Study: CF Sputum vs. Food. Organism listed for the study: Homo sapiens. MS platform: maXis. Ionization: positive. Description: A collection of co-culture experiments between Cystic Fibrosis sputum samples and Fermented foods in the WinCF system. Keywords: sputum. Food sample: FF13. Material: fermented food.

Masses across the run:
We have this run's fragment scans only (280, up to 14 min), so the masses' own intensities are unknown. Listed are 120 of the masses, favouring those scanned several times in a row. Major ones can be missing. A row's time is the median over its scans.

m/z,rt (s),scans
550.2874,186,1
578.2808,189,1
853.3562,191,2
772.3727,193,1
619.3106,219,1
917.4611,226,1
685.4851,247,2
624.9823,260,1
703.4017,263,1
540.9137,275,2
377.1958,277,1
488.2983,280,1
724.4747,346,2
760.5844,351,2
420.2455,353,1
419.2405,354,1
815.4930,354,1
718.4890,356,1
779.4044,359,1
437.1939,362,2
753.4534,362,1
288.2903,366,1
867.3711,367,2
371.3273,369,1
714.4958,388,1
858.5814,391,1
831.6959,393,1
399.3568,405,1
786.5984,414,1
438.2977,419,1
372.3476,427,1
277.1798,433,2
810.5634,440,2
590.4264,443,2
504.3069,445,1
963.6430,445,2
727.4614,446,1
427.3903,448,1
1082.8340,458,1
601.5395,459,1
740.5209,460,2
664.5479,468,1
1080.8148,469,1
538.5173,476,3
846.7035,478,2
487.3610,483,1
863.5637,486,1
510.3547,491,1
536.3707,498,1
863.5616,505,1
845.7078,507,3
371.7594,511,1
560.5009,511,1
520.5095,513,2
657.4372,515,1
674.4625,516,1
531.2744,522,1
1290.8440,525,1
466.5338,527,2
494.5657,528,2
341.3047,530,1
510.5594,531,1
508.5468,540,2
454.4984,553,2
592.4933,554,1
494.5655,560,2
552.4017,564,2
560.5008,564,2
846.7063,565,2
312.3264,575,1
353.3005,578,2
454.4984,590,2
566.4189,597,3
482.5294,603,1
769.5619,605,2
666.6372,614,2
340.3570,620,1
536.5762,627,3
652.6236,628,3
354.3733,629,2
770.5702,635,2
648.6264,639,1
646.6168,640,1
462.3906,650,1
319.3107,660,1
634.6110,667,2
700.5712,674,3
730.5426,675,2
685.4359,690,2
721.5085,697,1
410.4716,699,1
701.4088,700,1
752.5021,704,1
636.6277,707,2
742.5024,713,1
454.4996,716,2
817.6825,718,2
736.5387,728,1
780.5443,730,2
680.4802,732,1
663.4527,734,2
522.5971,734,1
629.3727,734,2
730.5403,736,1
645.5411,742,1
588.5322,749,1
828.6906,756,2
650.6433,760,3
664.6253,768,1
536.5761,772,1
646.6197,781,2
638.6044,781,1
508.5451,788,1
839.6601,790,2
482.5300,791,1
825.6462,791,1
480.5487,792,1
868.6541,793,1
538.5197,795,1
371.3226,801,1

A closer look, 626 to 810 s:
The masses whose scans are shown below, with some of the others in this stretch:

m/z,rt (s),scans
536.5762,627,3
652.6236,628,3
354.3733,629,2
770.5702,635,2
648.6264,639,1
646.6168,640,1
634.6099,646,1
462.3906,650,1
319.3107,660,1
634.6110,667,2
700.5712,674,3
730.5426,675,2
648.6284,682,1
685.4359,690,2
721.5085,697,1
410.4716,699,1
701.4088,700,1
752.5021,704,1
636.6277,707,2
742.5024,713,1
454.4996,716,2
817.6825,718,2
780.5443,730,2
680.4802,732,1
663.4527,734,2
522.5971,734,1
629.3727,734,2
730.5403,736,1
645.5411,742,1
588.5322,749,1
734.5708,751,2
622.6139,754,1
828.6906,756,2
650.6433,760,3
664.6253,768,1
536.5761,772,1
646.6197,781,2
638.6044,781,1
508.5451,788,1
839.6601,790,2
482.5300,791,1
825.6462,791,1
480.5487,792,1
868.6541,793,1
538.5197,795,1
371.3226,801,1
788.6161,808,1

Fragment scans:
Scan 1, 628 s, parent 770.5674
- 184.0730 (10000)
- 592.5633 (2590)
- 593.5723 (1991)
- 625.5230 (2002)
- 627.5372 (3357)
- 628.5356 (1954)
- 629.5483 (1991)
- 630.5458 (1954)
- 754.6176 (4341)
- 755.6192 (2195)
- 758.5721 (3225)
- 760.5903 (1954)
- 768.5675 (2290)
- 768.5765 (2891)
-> Best ion formula, uncertain: C43H81NO8P+. Confidence 0.74. Likely class: Glycerophospholipids.
Peaks:
  625.5230 C41H69O4+
  627.5372 C41H71O4+
  629.5483 C41H73O4+
  630.5458 C40H72NO4+

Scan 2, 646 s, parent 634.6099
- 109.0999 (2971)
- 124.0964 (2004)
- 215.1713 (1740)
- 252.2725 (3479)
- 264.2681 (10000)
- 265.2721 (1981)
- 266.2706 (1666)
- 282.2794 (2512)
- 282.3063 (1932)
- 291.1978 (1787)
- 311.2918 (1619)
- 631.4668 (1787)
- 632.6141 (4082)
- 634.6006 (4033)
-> Cer 18:1;O2/23:1, C41H79NO3, [M+H]+; ceramide by its class-specific fragments.
Peaks:
  264.2681 C18H34N+
  282.2794 C18H36NO+

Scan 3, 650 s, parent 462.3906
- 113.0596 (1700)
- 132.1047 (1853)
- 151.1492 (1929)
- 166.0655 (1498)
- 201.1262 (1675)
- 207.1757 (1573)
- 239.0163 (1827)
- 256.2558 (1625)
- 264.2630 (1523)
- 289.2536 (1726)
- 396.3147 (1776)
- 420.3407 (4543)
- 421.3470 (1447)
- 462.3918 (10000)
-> Low-mass fragments fit 151.1492 C11H19+.

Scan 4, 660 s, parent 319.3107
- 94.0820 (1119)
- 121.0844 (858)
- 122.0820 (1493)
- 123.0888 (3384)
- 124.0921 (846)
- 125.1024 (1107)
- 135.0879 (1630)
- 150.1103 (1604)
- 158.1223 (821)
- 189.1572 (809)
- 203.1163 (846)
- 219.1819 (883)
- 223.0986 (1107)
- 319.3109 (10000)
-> Unassigned.

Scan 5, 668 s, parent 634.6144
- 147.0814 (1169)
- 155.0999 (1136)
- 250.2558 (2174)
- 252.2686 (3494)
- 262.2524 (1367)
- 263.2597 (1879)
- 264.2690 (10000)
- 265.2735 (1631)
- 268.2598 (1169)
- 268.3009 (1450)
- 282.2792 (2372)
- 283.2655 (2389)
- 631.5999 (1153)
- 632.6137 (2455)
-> Lipid: Cer 18:1;O2/23:1 (C41H79NO3, [M+H]+). Double-bond positions are not determined.
Peaks:
  147.0814 C10H11O+
  252.2686 C17H34N+
  262.2524 C18H32N+
  264.2690 C18H34N+
  268.3009 C18H38N+
  282.2792 C18H36NO+

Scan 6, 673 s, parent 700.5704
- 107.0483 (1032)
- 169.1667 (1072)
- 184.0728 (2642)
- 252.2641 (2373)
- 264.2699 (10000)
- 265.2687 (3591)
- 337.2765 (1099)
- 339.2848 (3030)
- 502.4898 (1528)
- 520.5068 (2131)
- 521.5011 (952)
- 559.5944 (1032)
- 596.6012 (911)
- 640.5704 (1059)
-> The fragments point to hexosylceramide: HexCer 18:1;O2/16:0, C40H77NO8, [M+H]+.
Peaks:
  264.2699 C18H34N+
  337.2765 C24H35N+•

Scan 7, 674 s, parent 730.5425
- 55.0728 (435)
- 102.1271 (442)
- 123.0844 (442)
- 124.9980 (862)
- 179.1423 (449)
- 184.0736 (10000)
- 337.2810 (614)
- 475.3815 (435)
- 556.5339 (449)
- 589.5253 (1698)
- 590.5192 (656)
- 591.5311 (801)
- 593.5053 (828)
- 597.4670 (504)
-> Best ion formula, uncertain: C40H77NO8P+. This scan alone may not settle the call. Confidence 0.82.
Peaks:
  102.1271 C6H16N+
  179.1423 C12H19O+
  593.5053 C37H70O3P+
  597.4670 C35H66O5P+

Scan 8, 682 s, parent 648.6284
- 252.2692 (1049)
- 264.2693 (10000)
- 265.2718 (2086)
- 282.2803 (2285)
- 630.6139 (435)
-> ceramide; Cer 18:1;O2/24:1; C42H81NO3; [M+H]+. Double-bond positions are not determined.
Peaks:
  252.2692 C17H34N+
  264.2693 C18H34N+
  282.2803 C18H36NO+

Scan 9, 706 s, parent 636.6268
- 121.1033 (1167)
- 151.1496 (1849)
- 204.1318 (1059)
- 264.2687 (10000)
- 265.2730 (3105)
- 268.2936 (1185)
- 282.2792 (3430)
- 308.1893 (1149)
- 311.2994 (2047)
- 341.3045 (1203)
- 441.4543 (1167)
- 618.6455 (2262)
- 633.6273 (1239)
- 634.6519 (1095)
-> Lipid: Cer 18:1;O2/23:0 (C41H81NO3, [M+H]+).
Peaks:
  264.2687 C18H34N+
  282.2792 C18H36NO+
  341.3045 C21H41O3+

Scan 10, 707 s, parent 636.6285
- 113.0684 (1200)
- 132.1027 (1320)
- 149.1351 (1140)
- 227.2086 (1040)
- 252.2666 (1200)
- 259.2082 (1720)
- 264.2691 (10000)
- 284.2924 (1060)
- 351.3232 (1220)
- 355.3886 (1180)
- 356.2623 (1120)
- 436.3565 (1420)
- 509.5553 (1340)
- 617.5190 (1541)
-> Level 3: Cer 18:1;O2/23:0 | C41H81NO3 | [M+H]+.
Peaks:
  132.1027 C6H14NO2+
  264.2691 C18H34N+

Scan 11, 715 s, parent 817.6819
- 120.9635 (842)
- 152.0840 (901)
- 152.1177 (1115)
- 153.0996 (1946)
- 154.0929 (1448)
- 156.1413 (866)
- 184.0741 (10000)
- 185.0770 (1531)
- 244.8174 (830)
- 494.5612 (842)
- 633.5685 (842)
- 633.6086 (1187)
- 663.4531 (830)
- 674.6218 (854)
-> Low-mass fragments fit 152.1177 C8H14N3+.

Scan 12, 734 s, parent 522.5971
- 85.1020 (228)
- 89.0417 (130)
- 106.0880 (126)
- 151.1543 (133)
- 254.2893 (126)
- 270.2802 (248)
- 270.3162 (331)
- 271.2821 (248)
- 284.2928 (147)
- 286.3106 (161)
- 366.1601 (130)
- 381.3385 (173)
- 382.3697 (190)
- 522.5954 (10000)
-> Best ion formula, uncertain: C36H76N+.

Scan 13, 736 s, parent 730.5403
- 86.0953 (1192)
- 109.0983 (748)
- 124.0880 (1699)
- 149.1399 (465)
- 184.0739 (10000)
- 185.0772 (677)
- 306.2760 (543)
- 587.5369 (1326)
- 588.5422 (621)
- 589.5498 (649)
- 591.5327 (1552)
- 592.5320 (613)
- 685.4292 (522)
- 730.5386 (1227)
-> Fragments are those of a phosphatidylcholine. Mass fits PC 32:2, C40H76NO8P, as [M+H]+. Sum composition; the individual chains are not resolved.
Peaks:
  591.5327 C38H71O4+
  592.5320 C37H70NO4+
  730.5386 C40H77NO8P+ (precursor)

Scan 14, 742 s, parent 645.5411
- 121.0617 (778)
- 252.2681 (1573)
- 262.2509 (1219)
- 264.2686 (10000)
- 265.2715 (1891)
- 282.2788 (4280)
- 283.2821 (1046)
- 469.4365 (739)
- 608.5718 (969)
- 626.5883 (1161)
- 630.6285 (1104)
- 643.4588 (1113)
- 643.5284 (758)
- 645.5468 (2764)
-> Ranked ion formulas (unconfirmed): C36H73N2O7+ 0.21.

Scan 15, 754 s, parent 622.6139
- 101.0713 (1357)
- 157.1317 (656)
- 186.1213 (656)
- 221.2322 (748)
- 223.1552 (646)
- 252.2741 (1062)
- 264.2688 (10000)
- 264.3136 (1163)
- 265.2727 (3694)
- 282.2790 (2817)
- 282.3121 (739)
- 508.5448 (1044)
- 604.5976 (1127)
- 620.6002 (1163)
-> Lipid: Cer 18:1;O2/22:0 (C40H79NO3, [M+H]+).
Peaks:
  264.2688 C18H34N+
  282.2790 C18H36NO+
  508.5448 C34H70NO+

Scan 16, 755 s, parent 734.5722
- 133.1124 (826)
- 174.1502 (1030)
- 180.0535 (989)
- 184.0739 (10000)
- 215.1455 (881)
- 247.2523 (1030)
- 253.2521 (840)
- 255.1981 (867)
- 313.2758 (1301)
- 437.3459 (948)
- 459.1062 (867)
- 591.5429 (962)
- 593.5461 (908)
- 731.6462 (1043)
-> Best ion formula, uncertain: C40H81NO8P+. Confidence 0.66.
Peaks:
  253.2521 C17H33O+
  313.2758 C19H37O3+

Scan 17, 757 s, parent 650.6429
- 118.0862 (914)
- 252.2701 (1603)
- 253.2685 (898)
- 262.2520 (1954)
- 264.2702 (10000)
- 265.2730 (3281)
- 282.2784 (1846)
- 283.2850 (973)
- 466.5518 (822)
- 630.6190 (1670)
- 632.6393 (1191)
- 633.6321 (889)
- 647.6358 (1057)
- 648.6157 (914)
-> ceramide; Cer 18:1;O2/24:0; C42H83NO3; [M+H]+. Double-bond positions are not determined.
Peaks:
  118.0862 C5H12NO2+
  252.2701 C17H34N+
  262.2520 C18H32N+
  264.2702 C18H34N+
  282.2784 C18H36NO+

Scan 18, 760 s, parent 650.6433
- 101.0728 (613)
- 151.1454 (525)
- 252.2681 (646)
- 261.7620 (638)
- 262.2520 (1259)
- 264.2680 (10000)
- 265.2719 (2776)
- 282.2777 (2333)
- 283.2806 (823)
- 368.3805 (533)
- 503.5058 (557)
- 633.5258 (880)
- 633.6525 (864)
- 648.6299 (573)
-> Fragments are those of a ceramide. Mass fits Cer 18:1;O2/24:0, C42H83NO3, as [M+H]+. Double-bond positions are not determined.
Peaks:
  252.2681 C17H34N+
  264.2680 C18H34N+

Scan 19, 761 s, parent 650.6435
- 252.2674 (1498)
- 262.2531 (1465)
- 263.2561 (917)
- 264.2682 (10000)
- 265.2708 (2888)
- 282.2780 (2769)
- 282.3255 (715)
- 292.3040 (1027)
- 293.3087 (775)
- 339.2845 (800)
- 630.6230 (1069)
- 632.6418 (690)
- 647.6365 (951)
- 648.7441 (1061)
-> Lipid: Cer 18:1;O2/24:0 (C42H83NO3, [M+H]+).
Peaks:
  262.2531 C18H32N+
  264.2682 C18H34N+

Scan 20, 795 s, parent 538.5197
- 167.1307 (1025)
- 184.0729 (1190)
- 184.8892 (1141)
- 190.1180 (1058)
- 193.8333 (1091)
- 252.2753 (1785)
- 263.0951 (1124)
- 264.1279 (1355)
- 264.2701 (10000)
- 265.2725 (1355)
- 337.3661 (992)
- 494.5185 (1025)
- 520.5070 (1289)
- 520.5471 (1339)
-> ceramide; Cer 18:1;O2/16:0; C34H67NO3; [M+H]+. Double-bond positions are not determined.
Peaks:
  264.2701 C18H34N+
  520.5070 C34H66NO2+ (H2O lost)

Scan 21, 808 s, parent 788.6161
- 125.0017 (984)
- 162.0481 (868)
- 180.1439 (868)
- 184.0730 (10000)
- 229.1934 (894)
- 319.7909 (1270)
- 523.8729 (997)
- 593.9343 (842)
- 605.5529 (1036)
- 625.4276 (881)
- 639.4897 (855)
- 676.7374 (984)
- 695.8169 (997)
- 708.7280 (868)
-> phosphatidylcholine; PC 36:1; C44H86NO8P; [M+H]+. Only the total of carbons and double bonds is known.
Peaks:
  605.5529 C39H73O4+

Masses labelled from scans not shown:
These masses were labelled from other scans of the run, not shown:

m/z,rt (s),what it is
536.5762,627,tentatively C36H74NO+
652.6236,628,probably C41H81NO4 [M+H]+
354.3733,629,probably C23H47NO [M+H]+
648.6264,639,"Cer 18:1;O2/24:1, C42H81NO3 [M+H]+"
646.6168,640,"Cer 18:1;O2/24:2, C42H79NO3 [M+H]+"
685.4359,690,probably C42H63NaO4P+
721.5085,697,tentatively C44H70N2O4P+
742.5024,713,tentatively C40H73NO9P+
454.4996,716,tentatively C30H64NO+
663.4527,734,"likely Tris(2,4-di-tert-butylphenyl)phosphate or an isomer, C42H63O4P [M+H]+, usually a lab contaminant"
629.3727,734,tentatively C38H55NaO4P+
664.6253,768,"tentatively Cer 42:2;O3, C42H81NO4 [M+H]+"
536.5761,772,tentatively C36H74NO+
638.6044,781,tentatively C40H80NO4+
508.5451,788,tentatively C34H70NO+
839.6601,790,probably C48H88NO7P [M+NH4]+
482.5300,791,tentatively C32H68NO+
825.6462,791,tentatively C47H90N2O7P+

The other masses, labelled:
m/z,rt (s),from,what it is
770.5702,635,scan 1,tentatively C43H81NO8P+
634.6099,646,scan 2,"Cer 18:1;O2/23:1, C41H79NO3 [M+H]+"
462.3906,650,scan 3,no label
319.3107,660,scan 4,no label
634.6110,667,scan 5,"Cer 18:1;O2/23:1, C41H79NO3 [M+H]+"
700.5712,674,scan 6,"HexCer 18:1;O2/16:0, C40H77NO8 [M+H]+"
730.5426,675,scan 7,tentatively C40H77NO8P+
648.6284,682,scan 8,"Cer 18:1;O2/24:1, C42H81NO3 [M+H]+"
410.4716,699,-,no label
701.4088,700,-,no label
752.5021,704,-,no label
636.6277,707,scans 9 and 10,"Cer 18:1;O2/23:0, C41H81NO3 [M+H]+"
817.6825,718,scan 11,no label
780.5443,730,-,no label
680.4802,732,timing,"probably [M+NH4]+ of the molecule that gives 663.4527 (likely Tris(2,4-di-tert-butylphenyl)phosphate or an isomer), usually a lab contaminant"
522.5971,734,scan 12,tentatively C36H76N+
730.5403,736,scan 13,"PC 32:2, C40H76NO8P [M+H]+"
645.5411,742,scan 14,no label
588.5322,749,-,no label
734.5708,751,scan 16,tentatively C40H81NO8P+
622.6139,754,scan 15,"Cer 18:1;O2/22:0, C40H79NO3 [M+H]+"
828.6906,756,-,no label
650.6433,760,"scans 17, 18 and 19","Cer 18:1;O2/24:0, C42H83NO3 [M+H]+"
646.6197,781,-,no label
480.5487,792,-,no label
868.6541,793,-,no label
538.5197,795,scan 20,"Cer 18:1;O2/16:0, C34H67NO3 [M+H]+"
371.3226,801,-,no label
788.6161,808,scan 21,"PC 36:1, C44H86NO8P [M+H]+"

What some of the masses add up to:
- At 734 s, 2 masses probably come from one molecule, likely Tris(2,4-di-tert-butylphenyl)phosphate or an isomer (C42H63O4P), usually a lab contaminant: 663.4527 [M+H]+ and 680.4802 [M+NH4]+.